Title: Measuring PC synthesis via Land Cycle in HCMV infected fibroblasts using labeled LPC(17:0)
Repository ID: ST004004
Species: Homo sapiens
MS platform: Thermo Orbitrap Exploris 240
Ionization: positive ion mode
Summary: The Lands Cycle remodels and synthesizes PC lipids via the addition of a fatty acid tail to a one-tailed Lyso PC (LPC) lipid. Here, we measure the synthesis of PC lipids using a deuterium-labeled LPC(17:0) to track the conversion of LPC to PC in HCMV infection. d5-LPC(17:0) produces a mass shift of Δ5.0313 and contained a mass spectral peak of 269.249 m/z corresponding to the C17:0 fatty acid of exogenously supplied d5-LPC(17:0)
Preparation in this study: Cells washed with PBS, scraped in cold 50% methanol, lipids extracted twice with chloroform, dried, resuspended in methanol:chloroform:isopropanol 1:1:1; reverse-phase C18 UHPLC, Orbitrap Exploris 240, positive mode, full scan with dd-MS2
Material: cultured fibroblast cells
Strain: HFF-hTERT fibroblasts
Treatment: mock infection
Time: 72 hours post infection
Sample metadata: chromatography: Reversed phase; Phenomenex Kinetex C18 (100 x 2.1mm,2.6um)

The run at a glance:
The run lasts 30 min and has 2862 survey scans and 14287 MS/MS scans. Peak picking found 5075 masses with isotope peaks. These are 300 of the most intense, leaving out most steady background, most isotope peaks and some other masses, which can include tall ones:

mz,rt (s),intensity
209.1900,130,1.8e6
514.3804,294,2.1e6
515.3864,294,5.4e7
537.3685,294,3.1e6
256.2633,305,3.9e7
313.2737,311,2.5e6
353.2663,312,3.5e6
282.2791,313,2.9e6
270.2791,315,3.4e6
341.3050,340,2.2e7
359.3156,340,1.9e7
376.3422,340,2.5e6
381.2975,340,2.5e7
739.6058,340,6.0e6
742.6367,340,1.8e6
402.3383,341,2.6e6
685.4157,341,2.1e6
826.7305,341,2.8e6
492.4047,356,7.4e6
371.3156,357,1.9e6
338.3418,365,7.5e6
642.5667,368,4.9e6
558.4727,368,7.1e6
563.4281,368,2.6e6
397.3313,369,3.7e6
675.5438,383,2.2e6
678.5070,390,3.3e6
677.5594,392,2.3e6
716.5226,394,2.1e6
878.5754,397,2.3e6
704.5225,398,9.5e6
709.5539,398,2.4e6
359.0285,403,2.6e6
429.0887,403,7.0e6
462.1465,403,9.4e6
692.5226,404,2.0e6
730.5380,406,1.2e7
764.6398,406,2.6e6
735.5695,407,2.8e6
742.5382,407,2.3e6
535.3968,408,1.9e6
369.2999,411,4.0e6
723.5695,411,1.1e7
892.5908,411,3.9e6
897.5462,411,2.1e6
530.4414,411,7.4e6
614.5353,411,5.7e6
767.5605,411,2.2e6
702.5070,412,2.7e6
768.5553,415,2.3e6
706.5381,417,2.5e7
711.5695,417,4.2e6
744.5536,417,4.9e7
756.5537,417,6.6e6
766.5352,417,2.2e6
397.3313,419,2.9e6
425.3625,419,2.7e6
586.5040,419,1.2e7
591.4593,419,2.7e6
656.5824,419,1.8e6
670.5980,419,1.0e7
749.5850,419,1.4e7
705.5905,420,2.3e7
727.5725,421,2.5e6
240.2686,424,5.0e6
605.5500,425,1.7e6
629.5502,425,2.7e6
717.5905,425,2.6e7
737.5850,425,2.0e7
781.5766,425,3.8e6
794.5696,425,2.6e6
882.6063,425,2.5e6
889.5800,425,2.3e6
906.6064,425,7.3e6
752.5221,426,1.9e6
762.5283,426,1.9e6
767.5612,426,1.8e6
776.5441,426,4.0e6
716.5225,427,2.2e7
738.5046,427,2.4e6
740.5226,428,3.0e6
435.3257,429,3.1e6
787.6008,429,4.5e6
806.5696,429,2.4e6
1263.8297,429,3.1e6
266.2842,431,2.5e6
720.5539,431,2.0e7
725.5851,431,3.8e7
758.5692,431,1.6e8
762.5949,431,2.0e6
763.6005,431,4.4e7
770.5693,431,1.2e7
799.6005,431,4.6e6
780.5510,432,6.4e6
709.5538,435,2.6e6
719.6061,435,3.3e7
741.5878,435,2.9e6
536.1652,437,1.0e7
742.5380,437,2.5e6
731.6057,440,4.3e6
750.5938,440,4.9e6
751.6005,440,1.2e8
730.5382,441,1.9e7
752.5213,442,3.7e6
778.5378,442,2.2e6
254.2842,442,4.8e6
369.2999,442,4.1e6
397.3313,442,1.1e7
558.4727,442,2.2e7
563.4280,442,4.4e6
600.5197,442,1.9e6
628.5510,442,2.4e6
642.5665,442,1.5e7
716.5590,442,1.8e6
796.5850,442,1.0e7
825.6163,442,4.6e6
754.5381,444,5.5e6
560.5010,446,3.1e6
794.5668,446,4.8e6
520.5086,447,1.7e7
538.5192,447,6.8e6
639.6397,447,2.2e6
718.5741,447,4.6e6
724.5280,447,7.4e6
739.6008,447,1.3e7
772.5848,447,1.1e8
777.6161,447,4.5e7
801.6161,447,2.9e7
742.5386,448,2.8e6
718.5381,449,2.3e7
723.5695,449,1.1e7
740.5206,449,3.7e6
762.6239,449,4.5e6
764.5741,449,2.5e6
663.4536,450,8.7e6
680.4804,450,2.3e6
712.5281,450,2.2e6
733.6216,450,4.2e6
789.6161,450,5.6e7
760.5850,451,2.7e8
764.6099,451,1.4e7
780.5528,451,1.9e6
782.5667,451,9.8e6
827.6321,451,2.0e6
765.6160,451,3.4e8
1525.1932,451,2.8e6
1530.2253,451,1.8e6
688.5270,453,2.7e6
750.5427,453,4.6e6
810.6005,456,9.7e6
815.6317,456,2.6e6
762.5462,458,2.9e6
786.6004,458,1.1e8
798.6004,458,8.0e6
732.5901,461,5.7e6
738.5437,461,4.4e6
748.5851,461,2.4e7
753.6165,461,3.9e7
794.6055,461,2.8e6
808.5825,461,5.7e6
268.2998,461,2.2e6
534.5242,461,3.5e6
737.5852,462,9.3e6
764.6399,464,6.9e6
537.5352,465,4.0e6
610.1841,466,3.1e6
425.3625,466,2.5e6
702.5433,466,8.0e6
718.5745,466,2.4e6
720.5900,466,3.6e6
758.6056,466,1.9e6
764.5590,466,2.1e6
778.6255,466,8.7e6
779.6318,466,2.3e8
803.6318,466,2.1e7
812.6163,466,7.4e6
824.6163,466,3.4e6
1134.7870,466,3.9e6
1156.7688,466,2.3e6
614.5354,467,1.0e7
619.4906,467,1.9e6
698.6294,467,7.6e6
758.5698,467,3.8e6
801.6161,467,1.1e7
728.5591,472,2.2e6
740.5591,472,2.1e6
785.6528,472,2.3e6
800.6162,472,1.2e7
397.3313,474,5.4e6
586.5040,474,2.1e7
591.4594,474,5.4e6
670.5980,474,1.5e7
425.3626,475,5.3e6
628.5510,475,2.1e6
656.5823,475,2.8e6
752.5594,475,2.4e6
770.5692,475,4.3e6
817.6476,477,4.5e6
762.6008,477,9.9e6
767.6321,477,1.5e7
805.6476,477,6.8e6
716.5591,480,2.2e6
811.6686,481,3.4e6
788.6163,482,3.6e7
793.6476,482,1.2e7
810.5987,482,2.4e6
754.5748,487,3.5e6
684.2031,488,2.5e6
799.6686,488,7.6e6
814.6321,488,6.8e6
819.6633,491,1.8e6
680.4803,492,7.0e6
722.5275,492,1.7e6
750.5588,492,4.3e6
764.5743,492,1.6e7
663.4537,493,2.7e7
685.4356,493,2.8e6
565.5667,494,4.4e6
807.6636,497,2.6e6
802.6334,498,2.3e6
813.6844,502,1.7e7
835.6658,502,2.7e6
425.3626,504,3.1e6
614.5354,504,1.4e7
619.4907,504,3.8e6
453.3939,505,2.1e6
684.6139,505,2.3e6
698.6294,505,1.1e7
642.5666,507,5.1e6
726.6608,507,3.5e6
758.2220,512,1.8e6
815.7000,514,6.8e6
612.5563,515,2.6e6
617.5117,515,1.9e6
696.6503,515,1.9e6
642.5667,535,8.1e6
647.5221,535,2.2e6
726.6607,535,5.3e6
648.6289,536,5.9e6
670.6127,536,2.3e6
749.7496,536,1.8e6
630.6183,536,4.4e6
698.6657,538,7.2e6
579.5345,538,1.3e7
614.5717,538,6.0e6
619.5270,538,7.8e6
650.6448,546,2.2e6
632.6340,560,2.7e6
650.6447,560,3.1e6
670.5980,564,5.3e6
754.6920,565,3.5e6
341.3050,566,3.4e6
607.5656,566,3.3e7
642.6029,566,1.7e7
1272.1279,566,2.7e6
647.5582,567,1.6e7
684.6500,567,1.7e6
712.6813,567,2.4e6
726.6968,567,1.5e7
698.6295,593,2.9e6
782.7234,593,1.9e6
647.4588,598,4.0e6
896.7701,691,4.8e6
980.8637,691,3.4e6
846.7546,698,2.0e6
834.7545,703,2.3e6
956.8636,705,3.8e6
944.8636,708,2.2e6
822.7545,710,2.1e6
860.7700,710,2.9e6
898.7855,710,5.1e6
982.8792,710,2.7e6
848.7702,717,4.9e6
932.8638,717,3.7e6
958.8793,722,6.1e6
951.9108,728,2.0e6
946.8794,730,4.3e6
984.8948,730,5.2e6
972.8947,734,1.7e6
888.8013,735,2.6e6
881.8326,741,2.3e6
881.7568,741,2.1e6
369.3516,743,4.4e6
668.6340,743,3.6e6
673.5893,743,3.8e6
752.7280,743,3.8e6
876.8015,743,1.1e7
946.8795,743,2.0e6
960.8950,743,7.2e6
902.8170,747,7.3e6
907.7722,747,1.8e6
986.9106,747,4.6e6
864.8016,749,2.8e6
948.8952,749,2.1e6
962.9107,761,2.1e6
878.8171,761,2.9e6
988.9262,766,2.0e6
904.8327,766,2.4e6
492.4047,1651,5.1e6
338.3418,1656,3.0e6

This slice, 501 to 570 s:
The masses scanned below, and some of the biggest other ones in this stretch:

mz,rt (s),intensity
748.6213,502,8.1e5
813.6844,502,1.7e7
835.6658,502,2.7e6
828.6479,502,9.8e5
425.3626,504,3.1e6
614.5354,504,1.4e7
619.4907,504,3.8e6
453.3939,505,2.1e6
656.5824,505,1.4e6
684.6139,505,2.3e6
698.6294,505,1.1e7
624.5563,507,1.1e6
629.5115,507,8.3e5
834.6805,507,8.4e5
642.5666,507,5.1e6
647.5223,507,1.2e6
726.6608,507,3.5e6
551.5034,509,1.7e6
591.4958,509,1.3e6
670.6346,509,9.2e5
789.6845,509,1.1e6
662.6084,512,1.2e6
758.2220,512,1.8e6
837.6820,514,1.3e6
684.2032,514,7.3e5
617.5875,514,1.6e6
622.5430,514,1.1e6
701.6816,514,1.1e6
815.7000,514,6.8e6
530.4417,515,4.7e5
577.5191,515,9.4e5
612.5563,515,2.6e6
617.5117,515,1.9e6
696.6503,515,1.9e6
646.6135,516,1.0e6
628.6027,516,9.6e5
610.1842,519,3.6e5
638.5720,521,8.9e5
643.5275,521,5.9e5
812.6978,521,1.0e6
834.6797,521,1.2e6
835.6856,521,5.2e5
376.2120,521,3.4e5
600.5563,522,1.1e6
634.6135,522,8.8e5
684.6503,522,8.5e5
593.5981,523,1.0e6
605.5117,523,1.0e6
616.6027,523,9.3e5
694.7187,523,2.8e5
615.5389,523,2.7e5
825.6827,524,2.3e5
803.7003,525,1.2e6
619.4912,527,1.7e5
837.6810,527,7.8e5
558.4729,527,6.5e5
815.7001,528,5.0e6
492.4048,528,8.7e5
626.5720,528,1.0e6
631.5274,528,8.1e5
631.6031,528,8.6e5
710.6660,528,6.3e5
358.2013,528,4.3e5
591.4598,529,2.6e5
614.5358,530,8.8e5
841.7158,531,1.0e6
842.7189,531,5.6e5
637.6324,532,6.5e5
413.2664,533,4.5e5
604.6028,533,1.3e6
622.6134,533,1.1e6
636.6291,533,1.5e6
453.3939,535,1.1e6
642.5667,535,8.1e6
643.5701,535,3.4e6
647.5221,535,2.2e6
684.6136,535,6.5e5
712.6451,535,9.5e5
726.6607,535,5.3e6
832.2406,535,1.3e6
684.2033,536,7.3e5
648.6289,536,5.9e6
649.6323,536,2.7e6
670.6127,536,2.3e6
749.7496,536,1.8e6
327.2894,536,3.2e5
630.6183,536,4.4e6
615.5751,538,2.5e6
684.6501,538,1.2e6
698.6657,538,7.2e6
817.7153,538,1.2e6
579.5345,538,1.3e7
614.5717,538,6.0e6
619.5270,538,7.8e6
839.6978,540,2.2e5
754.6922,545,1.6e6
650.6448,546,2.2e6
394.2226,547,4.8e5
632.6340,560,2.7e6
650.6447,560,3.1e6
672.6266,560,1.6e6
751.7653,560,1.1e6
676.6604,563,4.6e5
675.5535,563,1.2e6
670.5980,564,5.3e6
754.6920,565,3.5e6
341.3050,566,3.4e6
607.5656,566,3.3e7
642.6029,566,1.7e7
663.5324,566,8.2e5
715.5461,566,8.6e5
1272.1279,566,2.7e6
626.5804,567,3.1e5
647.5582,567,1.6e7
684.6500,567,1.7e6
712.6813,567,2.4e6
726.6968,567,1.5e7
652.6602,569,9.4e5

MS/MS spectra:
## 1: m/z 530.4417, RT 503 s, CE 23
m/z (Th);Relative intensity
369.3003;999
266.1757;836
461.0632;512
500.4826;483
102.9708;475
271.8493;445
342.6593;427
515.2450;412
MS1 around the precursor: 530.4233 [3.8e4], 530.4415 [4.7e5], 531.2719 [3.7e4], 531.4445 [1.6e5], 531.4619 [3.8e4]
Best ion formula, uncertain: C30H60NO6+. Some main peaks are unassigned, so the spectrum may be mixed.

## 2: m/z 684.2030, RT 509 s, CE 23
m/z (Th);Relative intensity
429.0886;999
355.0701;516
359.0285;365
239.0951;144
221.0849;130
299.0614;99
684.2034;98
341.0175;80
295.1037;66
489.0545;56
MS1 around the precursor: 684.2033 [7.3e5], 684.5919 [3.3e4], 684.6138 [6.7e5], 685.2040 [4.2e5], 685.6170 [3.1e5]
Reads as siloxane background ion.

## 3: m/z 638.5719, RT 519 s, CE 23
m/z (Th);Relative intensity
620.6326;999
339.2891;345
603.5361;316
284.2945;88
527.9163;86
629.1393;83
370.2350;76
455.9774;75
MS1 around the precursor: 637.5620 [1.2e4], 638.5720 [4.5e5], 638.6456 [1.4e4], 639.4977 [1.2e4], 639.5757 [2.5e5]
Level 3: DG 18:1_18:1 | C39H72O5 | [M+NH4]+.
Annotated peaks:
  284.2945 C18H38NO+
  339.2891 C21H39O3+
  603.5361 C39H71O4+ (loss of H2O + NH3)

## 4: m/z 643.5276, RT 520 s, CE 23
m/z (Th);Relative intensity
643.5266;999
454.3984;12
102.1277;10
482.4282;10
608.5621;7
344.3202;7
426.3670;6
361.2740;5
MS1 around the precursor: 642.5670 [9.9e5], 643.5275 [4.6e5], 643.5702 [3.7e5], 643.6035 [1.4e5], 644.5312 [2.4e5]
Elutes with scan 3, and the two masses fit one molecule, C39H72O5, as [M+NH4]+ there and [M+Na]+ here. That would make the ion C39H72NaO5+.

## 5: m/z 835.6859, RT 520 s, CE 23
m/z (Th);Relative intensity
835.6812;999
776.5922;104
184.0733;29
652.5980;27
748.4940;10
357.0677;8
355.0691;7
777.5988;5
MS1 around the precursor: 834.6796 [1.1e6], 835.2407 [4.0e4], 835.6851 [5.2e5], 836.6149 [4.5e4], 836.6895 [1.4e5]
Best ion formula, uncertain: C48H93NNaO8+. The selected precursor is its M+1 isotope peak.

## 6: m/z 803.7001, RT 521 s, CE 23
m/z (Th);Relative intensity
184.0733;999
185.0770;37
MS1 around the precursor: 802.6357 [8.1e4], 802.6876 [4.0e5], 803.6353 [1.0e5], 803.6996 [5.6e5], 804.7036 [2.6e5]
Likely formula C46H95N2O6P ([M+H]+, ion C46H96N2O6P+). Class: Sphingolipids.
Annotated peaks:
  184.0733 C5H15NO4P+

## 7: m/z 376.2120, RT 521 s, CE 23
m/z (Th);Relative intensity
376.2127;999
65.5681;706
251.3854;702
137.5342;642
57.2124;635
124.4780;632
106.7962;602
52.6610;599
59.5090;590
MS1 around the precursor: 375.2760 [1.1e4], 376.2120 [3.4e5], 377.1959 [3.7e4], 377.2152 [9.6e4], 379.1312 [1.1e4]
Best ion formula, uncertain: C21H30NO5+. This ion alone may not settle the call. Some main peaks are unassigned, so the spectrum may be mixed.

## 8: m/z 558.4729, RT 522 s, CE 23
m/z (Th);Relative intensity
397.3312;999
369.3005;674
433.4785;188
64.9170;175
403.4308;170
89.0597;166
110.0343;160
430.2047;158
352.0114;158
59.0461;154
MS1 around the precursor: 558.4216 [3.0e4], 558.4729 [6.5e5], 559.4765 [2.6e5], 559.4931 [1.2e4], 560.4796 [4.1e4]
Best ion formula, uncertain: C32H64NO6+.
Annotated peaks:
  369.3005 C22H41O4+
  397.3312 C24H45O4+
  403.4308 C29H55+

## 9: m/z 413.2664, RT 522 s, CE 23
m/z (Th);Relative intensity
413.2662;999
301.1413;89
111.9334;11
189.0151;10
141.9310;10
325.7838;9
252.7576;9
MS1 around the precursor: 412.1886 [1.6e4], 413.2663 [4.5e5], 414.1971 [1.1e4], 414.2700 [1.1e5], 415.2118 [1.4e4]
Tentatively Dioctyl Phthalate, CCCCCCCCOC(=O)c1ccccc1C(=O)OCCCCCCCC or a related isomer (C24H38O4, [M+Na]+). Class: Benzene and substituted derivatives.
Annotated peaks:
  189.0151 C8H6NaO4+
  301.1413 C16H22NaO4+
  413.2662 C24H38NaO4+ (precursor)

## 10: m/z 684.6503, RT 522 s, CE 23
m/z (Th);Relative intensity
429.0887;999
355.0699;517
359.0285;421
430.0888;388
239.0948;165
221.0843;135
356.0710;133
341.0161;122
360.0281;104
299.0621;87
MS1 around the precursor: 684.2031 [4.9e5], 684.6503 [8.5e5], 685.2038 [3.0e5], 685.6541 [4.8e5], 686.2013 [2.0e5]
Best ion formula, uncertain: C42H86NO5+. The call may need more than this one scan. Some main peaks are unassigned, so the spectrum may be mixed. The spectrum may be mixed.

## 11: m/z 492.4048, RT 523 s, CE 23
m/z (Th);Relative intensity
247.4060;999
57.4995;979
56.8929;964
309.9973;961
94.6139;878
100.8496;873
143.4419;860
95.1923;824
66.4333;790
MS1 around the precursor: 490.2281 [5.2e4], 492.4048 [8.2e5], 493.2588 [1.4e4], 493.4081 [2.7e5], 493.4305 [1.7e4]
Best ion formula, uncertain: C30H54NO4+. A better scan would help confirm this. Some main peaks are unassigned, so the spectrum may be mixed.

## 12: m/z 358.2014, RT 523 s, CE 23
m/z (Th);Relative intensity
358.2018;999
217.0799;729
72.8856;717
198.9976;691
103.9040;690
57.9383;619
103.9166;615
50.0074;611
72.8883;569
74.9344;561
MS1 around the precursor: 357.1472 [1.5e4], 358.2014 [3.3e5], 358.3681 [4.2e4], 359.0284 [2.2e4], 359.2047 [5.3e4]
Best ion formula, uncertain: C21H28NO4+. A better scan would help confirm this.

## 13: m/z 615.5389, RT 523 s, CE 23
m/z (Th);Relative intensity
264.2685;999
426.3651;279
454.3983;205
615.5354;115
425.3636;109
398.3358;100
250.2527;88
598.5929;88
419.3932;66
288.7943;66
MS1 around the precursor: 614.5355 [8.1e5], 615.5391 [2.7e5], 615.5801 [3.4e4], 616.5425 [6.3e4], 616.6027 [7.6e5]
The ion is C36H72NO6+. Class: Glycerolipids. The selected precursor is its M+1 isotope peak.

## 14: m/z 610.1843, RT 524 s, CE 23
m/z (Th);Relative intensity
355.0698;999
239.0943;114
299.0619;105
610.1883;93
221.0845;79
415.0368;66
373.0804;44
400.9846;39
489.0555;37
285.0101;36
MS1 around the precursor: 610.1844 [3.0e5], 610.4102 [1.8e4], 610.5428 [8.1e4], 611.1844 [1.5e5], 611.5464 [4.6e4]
Reads as siloxane background ion.

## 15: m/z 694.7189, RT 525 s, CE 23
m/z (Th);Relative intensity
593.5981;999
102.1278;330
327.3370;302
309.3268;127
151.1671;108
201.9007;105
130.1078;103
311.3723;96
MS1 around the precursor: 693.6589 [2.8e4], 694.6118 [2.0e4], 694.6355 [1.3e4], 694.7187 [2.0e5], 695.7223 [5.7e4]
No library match. Tentative formulas, best first: C44H92N3O2+ 0.24.

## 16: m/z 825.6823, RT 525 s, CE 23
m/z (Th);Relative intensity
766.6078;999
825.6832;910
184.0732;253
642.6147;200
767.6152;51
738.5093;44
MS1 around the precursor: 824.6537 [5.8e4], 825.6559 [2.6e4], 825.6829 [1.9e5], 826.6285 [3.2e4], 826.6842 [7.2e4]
Elutes with scan 6, and the two masses fit one molecule, C46H95N2O6P, as [M+H]+ there and [M+Na]+ here. Likely the lipid SM 41:0;O2 (C46H95N2O6P, [M+Na]+).
Annotated peaks:
  642.6147 C41H81NNaO2+
  766.6078 C43H86NNaO6P+ (loss of C3H9N)
  825.6832 C46H95N2NaO6P+ (precursor)

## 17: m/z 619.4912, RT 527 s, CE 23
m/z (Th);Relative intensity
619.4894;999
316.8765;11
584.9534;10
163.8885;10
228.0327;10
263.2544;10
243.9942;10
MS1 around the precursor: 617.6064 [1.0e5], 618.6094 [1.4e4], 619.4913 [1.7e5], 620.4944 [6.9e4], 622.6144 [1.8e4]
The ion is C36H68NaO6+. This ion alone may not settle the call.

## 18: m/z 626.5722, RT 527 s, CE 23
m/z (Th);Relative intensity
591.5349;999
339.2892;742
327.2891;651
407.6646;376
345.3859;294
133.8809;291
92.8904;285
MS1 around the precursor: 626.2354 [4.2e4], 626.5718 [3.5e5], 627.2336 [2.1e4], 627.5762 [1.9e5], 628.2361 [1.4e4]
The fragments point to diacylglycerol: DG 17:0_18:1, C38H72O5, [M+NH4]+.
Annotated peaks:
  327.2891 C20H39O3+
  339.2892 C21H39O3+
  591.5349 C38H71O4+ (loss of H2O + NH3)

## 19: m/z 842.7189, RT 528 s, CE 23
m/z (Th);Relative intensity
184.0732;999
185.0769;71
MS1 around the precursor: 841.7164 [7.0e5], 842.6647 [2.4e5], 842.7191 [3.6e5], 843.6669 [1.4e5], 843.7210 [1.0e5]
Lipid SM 44:2;O2 (C49H97N2O6P, [M+H]+); chains and positions are not fixed. The selected precursor is its M+1 isotope peak.

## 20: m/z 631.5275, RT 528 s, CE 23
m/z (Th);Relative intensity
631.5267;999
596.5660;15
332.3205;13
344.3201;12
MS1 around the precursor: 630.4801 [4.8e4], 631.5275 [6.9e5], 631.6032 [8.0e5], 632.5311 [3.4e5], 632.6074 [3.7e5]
Elutes with scan 18, and the two masses fit one molecule, C38H72O5, as [M+NH4]+ there and [M+Na]+ here. So this ion is probably C38H72NaO5+.

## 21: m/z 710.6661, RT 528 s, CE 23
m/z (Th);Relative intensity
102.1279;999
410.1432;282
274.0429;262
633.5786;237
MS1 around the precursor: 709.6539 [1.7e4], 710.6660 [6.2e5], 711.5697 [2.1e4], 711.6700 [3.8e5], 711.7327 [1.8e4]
Best ion formula, uncertain: C44H88NO5+.
Annotated peaks:
  102.1279 C6H16N+

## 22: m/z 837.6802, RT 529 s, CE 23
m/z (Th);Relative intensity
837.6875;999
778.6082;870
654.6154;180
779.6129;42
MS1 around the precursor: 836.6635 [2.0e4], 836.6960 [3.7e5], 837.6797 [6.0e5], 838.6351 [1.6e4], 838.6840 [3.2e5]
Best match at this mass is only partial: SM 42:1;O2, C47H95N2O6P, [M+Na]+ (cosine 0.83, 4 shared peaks). Formula: undetermined. Losses from the precursor: C3H9N to 778.6082.

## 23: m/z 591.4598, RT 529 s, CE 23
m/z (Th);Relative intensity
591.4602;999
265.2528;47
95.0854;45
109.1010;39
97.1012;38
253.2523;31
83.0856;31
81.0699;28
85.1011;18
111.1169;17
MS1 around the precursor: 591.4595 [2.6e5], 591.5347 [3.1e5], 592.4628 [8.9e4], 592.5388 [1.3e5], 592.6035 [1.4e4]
Best ion formula, uncertain: C34H64NaO6+. The spectrum may be mixed.
Annotated peaks:
  81.0699 C6H9+
  83.0856 C6H11+
  85.1011 C6H13+
  95.0854 C7H11+
  97.1012 C7H13+
  109.1010 C8H13+
  111.1169 C8H15+
  253.2523 C17H33O+
  265.2528 C18H33O+
  591.4602 C34H64NaO6+ (precursor)

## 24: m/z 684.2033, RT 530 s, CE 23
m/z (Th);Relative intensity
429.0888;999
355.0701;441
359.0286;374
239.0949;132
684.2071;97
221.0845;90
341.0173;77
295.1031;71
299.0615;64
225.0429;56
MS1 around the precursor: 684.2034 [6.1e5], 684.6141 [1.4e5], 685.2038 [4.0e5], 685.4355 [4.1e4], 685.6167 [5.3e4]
Reads as siloxane background ion.

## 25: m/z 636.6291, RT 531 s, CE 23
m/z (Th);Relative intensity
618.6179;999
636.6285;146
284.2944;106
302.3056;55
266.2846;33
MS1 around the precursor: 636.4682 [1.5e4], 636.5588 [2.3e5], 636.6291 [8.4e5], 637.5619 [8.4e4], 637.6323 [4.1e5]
Tentatively the lipid Cer 41:1;O2 (C41H81NO3, [M+H]+).
Annotated peaks:
  284.2944 C18H38NO+
  302.3056 C18H40NO2+
  618.6179 C41H80NO2+ (loss of H2O)
  636.6285 C41H82NO3+ (precursor)

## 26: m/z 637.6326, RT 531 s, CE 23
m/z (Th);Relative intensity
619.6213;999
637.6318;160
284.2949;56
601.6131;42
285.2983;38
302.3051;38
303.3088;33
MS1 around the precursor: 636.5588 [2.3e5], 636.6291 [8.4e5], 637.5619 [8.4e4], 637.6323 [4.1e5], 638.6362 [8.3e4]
The ion is C41H82NO3+. The selected precursor is its M+1 isotope peak.

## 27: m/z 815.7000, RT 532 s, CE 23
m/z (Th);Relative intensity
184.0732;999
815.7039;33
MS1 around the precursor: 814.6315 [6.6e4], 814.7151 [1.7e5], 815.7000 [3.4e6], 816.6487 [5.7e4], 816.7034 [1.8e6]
Likely formula C47H95N2O6P ([M+H]+, ion C47H96N2O6P+). Class: Sphingolipids. A better scan would help confirm this.
Annotated peaks:
  184.0732 C5H15NO4P+
  815.7039 C47H96N2O6P+ (precursor)

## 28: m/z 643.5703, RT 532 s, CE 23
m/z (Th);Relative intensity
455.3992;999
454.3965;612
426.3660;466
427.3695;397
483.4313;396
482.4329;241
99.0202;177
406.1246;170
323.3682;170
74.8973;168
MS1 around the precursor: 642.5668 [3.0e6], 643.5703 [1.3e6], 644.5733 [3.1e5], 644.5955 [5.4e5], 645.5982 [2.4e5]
The ion is C38H76NO6+. The selected precursor is its M+1 isotope peak.

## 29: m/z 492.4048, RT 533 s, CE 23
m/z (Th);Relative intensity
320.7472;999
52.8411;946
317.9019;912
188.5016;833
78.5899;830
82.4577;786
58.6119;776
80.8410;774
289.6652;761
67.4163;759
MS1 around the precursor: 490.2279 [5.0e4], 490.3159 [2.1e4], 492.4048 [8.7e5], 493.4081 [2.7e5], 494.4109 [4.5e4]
Best ion formula, uncertain: C30H54NO4+. A better scan would help confirm this. Some main peaks are unassigned, so the spectrum may be mixed.

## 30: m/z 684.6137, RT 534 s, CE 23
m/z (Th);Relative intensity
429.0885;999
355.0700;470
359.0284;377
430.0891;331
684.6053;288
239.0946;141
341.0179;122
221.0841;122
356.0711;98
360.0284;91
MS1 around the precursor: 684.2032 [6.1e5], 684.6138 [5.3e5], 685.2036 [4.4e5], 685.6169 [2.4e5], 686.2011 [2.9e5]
Reads as siloxane background ion. The spectrum may be mixed.

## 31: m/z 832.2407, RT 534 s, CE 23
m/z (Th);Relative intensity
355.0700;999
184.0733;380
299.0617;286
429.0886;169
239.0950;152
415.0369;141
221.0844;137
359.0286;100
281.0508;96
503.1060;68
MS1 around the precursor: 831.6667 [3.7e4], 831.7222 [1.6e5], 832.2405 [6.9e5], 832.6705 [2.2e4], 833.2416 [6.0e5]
Reads as siloxane background ion.

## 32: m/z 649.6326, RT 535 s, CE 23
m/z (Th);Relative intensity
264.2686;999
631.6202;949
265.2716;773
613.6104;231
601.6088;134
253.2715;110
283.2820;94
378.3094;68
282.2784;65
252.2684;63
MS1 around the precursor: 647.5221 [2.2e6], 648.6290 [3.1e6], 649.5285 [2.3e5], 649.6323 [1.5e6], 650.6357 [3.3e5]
The ion is C42H82NO3+. The selected precursor is its M+1 isotope peak.

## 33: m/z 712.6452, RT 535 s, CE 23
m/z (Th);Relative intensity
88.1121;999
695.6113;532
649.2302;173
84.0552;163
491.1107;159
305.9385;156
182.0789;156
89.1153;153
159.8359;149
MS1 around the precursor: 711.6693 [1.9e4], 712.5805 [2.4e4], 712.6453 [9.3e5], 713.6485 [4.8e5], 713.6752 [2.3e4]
Best ion formula, uncertain: C43H86NO6+.

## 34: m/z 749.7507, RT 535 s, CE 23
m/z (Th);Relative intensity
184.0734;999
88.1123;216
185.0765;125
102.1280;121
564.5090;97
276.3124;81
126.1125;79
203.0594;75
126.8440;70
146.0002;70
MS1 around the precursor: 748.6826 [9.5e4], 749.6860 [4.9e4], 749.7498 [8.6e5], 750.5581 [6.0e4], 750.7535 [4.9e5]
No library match. Formula: undetermined.

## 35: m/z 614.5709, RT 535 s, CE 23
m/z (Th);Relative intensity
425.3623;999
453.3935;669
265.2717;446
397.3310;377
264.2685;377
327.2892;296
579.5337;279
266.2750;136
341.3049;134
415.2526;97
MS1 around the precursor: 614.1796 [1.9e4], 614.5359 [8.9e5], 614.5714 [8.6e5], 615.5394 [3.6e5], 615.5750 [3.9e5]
The ion is C37H76NO5+. Some main peaks are unassigned, so the spectrum may be mixed. The spectrum may be mixed.

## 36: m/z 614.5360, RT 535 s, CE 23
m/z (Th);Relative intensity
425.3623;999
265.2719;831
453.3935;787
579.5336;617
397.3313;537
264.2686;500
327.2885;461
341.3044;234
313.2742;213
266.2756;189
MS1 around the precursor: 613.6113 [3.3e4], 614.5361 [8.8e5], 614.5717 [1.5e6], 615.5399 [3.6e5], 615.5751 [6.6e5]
Best ion formula, uncertain: C36H72NO6+. A better scan would help confirm this. The spectrum may be mixed.
Annotated peaks:
  264.2686 C18H34N+
  313.2742 C19H37O3+
  327.2885 C20H39O3+
  341.3044 C21H41O3+
  397.3313 C24H45O4+
  425.3623 C26H49O4+
  453.3935 C28H53O4+

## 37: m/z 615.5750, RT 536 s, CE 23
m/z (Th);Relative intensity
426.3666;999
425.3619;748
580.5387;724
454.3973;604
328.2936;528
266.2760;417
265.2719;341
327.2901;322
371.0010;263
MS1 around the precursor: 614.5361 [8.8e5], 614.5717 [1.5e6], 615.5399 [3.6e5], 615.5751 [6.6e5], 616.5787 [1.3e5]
The ion is C37H76NO5+. The selected precursor is its M+1 isotope peak.

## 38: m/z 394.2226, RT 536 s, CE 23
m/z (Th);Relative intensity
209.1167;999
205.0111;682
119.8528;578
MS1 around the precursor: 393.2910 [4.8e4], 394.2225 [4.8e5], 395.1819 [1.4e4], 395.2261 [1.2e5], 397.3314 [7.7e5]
Best ion formula, uncertain: C21H32NO6+.

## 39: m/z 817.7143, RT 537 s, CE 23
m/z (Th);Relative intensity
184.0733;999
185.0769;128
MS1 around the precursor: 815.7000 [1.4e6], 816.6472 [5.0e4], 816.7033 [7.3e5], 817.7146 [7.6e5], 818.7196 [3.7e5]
sphingomyelin; SM 42:0;O2; C47H97N2O6P; [M+H]+. Only the total of carbons and double bonds is known.
Annotated peaks:
  184.0733 C5H15NO4P+

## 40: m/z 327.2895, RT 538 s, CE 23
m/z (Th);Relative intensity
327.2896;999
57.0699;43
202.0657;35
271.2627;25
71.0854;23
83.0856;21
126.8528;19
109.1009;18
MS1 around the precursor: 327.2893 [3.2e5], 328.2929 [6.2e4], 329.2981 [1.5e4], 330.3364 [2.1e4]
Best ion formula, uncertain: C20H39O3+. Possibly formed in the source.
Annotated peaks:
  57.0699 C4H9+
  71.0854 C5H11+
  83.0856 C6H11+
  109.1009 C8H13+
  271.2627 C17H35O2+ (loss of C3H4O)
  327.2896 C20H39O3+ (precursor)

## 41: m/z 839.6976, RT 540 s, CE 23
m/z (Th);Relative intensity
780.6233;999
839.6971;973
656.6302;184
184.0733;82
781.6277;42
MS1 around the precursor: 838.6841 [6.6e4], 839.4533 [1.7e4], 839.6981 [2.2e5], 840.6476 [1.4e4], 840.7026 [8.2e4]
Elutes with scan 39, and together they fit one molecule, C47H97N2O6P, as [M+H]+ there and [M+Na]+ here. That would make the ion C47H97N2NaO6P+.
Annotated peaks:
  656.6302 C42H83NNaO2+
  780.6233 C44H88NNaO6P+ (loss of C3H9N)
  839.6971 C47H97N2NaO6P+ (precursor)

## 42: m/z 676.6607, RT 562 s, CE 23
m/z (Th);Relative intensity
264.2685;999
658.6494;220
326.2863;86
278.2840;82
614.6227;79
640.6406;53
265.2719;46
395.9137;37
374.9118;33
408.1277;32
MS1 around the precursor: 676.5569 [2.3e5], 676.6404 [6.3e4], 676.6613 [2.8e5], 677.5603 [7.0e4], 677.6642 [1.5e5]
Tentatively the lipid Cer 44:2;O2 (C44H85NO3, [M+H]+). The spectrum may be mixed.
Annotated peaks:
  264.2685 C18H34N+
  278.2840 C19H36N+
  614.6227 C42H80NO+ (loss of C2H6O2)
  640.6406 C44H82NO+ (loss of 2 H2O)
  658.6494 C44H84NO2+ (loss of H2O)

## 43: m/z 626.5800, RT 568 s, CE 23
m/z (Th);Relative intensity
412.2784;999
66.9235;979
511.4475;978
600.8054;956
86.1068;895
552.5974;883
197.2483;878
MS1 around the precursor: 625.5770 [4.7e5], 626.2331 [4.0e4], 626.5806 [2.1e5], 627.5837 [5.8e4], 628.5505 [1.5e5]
The ion is C39H77O5+. The selected precursor is its M+1 isotope peak.

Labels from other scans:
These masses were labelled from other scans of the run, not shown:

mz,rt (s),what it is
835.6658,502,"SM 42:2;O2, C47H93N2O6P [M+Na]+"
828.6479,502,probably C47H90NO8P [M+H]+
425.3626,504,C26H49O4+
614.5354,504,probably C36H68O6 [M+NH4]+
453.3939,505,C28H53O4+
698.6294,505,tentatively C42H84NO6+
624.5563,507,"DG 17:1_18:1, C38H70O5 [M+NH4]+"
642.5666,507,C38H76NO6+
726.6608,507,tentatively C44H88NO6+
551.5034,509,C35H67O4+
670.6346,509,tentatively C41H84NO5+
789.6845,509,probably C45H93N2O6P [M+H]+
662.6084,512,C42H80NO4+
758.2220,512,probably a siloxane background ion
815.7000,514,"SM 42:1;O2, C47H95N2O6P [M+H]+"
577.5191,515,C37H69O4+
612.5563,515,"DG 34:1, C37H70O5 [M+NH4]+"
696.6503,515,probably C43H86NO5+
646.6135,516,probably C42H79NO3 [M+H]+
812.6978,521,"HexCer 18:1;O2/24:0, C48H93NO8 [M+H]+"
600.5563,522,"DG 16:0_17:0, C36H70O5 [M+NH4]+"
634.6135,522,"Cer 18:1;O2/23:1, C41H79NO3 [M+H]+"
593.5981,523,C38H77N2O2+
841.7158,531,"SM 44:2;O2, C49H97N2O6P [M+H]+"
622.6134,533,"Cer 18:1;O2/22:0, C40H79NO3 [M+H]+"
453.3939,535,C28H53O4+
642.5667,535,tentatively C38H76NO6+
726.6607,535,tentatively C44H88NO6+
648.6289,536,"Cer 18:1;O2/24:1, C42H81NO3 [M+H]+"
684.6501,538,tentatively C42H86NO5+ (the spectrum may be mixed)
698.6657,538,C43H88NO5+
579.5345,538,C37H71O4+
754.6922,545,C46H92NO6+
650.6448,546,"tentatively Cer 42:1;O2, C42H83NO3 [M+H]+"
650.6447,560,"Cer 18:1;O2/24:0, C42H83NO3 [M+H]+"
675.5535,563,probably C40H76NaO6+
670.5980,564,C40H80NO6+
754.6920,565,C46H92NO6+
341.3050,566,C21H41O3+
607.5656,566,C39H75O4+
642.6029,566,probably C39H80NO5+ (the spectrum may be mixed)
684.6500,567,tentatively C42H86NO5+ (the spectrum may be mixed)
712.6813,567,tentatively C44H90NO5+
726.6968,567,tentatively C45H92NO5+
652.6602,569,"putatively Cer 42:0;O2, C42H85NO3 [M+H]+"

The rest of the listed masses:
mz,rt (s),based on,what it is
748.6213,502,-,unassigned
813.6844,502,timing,probably [M+H]+ of the molecule that gives 835.6658 (SM 42:2;O2)
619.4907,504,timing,probably [M+Na]+ of the molecule that gives 614.5354 (C36H68O6)
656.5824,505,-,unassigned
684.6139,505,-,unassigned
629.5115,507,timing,probably [M+Na]+ of the molecule that gives 624.5563 (DG 17:1_18:1)
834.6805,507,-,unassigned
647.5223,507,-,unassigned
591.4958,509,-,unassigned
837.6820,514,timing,probably [M+Na]+ of the molecule that gives 815.7000 (SM 42:1;O2)
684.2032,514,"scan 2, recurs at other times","probably a siloxane background ion (perhaps background, or a peak's tail)"
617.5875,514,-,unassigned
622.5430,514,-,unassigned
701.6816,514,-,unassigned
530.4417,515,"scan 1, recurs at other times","tentatively C30H60NO6+ (the spectrum may be mixed) (perhaps background, or a peak's tail)"
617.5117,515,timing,probably [M+Na]+ of the molecule that gives 612.5563 (DG 34:1)
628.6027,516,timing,probably [M+H-H2O]+ of the molecule that gives 646.6135 (C42H79NO3)
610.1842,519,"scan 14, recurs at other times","probably a siloxane background ion (perhaps background, or a peak's tail)"
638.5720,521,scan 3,"DG 18:1_18:1, C39H72O5 [M+NH4]+"
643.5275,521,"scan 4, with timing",probably [M+Na]+ of the molecule that gives 638.5720 (DG 18:1_18:1)
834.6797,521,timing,probably [M+Na]+ of the molecule that gives 812.6978 (HexCer 18:1;O2/24:0)
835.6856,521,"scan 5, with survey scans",probably an isotope peak of 834.6797
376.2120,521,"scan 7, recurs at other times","tentatively C21H30NO5+ (the spectrum may be mixed) (perhaps background, or a peak's tail)"
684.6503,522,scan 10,tentatively C42H86NO5+ (the spectrum may be mixed)
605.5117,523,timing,probably [M+Na]+ of the molecule that gives 600.5563 (DG 16:0_17:0)
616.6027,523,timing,probably [M+H-H2O]+ of the molecule that gives 634.6135 (Cer 18:1;O2/23:1)
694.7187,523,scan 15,unassigned
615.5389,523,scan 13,perhaps an isotope peak of C36H72NO6+
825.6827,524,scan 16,"likely SM 41:0;O2, C46H95N2O6P [M+Na]+"
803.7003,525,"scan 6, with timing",probably [M+H]+ of the molecule that gives 825.6827 (likely SM 41:0;O2)
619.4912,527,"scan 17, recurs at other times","probably C36H68NaO6+ (perhaps background, or a peak's tail)"
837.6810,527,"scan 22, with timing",probably [M+Na]+ of the molecule that gives 815.7001 (C47H95N2O6P)
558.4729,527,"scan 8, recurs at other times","tentatively C32H64NO6+ (perhaps background, or a peak's tail)"
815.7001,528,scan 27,probably C47H95N2O6P [M+H]+
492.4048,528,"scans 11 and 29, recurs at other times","tentatively C30H54NO4+ (the spectrum may be mixed) (perhaps background, or a peak's tail)"
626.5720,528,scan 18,"DG 17:0_18:1, C38H72O5 [M+NH4]+"
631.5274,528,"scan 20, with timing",probably [M+Na]+ of the molecule that gives 626.5720 (DG 17:0_18:1)
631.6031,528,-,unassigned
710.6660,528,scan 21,tentatively C44H88NO5+
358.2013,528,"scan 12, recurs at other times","tentatively C21H28NO4+ (perhaps background, or a peak's tail)"
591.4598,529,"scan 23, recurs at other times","tentatively C34H64NaO6+ (the spectrum may be mixed) (perhaps background, or a peak's tail)"
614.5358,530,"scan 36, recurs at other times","tentatively C36H72NO6+ (the spectrum may be mixed) (perhaps background, or a peak's tail)"
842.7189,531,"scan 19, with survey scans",probably an isotope peak of 841.7158
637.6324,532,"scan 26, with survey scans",probably an isotope peak of 636.6291
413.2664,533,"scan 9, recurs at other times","tentatively Dioctyl Phthalate or an isomer, C24H38O4 [M+Na]+, usually a lab contaminant (perhaps background, or a peak's tail)"
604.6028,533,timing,probably [M+H-H2O]+ of the molecule that gives 622.6134 (Cer 18:1;O2/22:0)
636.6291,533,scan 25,"tentatively Cer 41:1;O2, C41H81NO3 [M+H]+"
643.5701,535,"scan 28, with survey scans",probably an isotope peak of 642.5667
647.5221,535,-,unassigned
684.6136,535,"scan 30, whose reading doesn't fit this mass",unassigned
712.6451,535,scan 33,tentatively C43H86NO6+
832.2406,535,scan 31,probably a siloxane background ion
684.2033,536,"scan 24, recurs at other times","probably a siloxane background ion (perhaps background, or a peak's tail)"
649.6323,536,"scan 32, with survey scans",probably an isotope peak of 648.6289
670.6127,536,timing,probably [M+Na]+ of the molecule that gives 648.6289 (Cer 18:1;O2/24:1)
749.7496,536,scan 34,unassigned
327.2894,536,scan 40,tentatively C20H39O3+
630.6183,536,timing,probably [M+H-H2O]+ of the molecule that gives 648.6289 (Cer 18:1;O2/24:1)
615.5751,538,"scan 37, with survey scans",probably an isotope peak of 614.5717
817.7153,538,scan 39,"SM 42:0;O2, C47H97N2O6P [M+H]+"
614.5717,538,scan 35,probably C37H76NO5+ (the spectrum may be mixed)
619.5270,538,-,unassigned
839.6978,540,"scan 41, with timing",probably [M+Na]+ of the molecule that gives 817.7153 (SM 42:0;O2)
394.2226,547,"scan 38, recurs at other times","tentatively C21H32NO6+ (perhaps background, or a peak's tail)"
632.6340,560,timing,probably [M+H-H2O]+ of the molecule that gives 650.6447 (Cer 18:1;O2/24:0)
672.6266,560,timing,probably [M+Na]+ of the molecule that gives 650.6447 (Cer 18:1;O2/24:0)
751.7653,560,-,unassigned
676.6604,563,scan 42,"tentatively Cer 44:2;O2, C44H85NO3 [M+H]+ (the spectrum may be mixed)"
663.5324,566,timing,probably [M+K]+ of the molecule that gives 642.6029 (C39H76O5)
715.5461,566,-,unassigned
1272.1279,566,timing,probably [2M+Na]+ of the molecule that gives 642.6029 (C39H76O5)
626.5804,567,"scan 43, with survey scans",probably an isotope peak of 625.5767
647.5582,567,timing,probably [M+Na]+ of the molecule that gives 642.6029 (C39H76O5)

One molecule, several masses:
- At 502 s, 2 masses probably come from one molecule, SM 42:2;O2 (C47H93N2O6P): 835.6658 [M+Na]+ and 813.6844 [M+H]+.
- At 504 s, 2 masses probably come from one molecule, C36H68O6: 614.5354 [M+NH4]+ and 619.4907 [M+Na]+.
- At 507 s, 2 masses probably come from one molecule, DG 17:1_18:1 (C38H70O5): 624.5563 [M+NH4]+ and 629.5115 [M+Na]+.
- At 514 s, 2 masses probably come from one molecule, SM 42:1;O2 (C47H95N2O6P): 815.7000 [M+H]+ and 837.6820 [M+Na]+.
- At 515 s, 2 masses probably come from one molecule, DG 34:1 (C37H70O5): 612.5563 [M+NH4]+ and 617.5117 [M+Na]+.
- At 516 s, 2 masses probably come from one molecule, C42H79NO3: 646.6135 [M+H]+ and 628.6027 [M+H-H2O]+.
- At 521 s, 2 masses probably come from one molecule, DG 18:1_18:1 (C39H72O5): 638.5720 [M+NH4]+ and 643.5275 [M+Na]+.
- At 521 s, 2 masses probably come from one molecule, HexCer 18:1;O2/24:0 (C48H93NO8): 812.6978 [M+H]+ and 834.6797 [M+Na]+.
- At 522 s, 2 masses probably come from one molecule, DG 16:0_17:0 (C36H70O5): 600.5563 [M+NH4]+ and 605.5117 [M+Na]+.
- At 522 s, 2 masses probably come from one molecule, Cer 18:1;O2/23:1 (C41H79NO3): 634.6135 [M+H]+ and 616.6027 [M+H-H2O]+.
- At 524 s, 2 masses probably come from one molecule, likely SM 41:0;O2 (C46H95N2O6P): 825.6827 [M+Na]+ and 803.7003 [M+H]+.
- At 528 s, 2 masses probably come from one molecule, C47H95N2O6P: 815.7001 [M+H]+ and 837.6810 [M+Na]+.
- At 528 s, 2 masses probably come from one molecule, DG 17:0_18:1 (C38H72O5): 626.5720 [M+NH4]+ and 631.5274 [M+Na]+.
- At 533 s, 2 masses probably come from one molecule, Cer 18:1;O2/22:0 (C40H79NO3): 622.6134 [M+H]+ and 604.6028 [M+H-H2O]+.
- At 536 s, 3 masses probably come from one molecule, Cer 18:1;O2/24:1 (C42H81NO3): 648.6289 [M+H]+, 670.6127 [M+Na]+ and 630.6183 [M+H-H2O]+.
- At 538 s, 2 masses probably come from one molecule, SM 42:0;O2 (C47H97N2O6P): 817.7153 [M+H]+ and 839.6978 [M+Na]+.
- At 560 s, 3 masses probably come from one molecule, Cer 18:1;O2/24:0 (C42H83NO3): 650.6447 [M+H]+, 672.6266 [M+Na]+ and 632.6340 [M+H-H2O]+.
- At 566 s, 4 masses probably come from one molecule, C39H76O5: 642.6029 [M+NH4]+, 647.5582 [M+Na]+, 663.5324 [M+K]+ and 1272.1279 [2M+Na]+.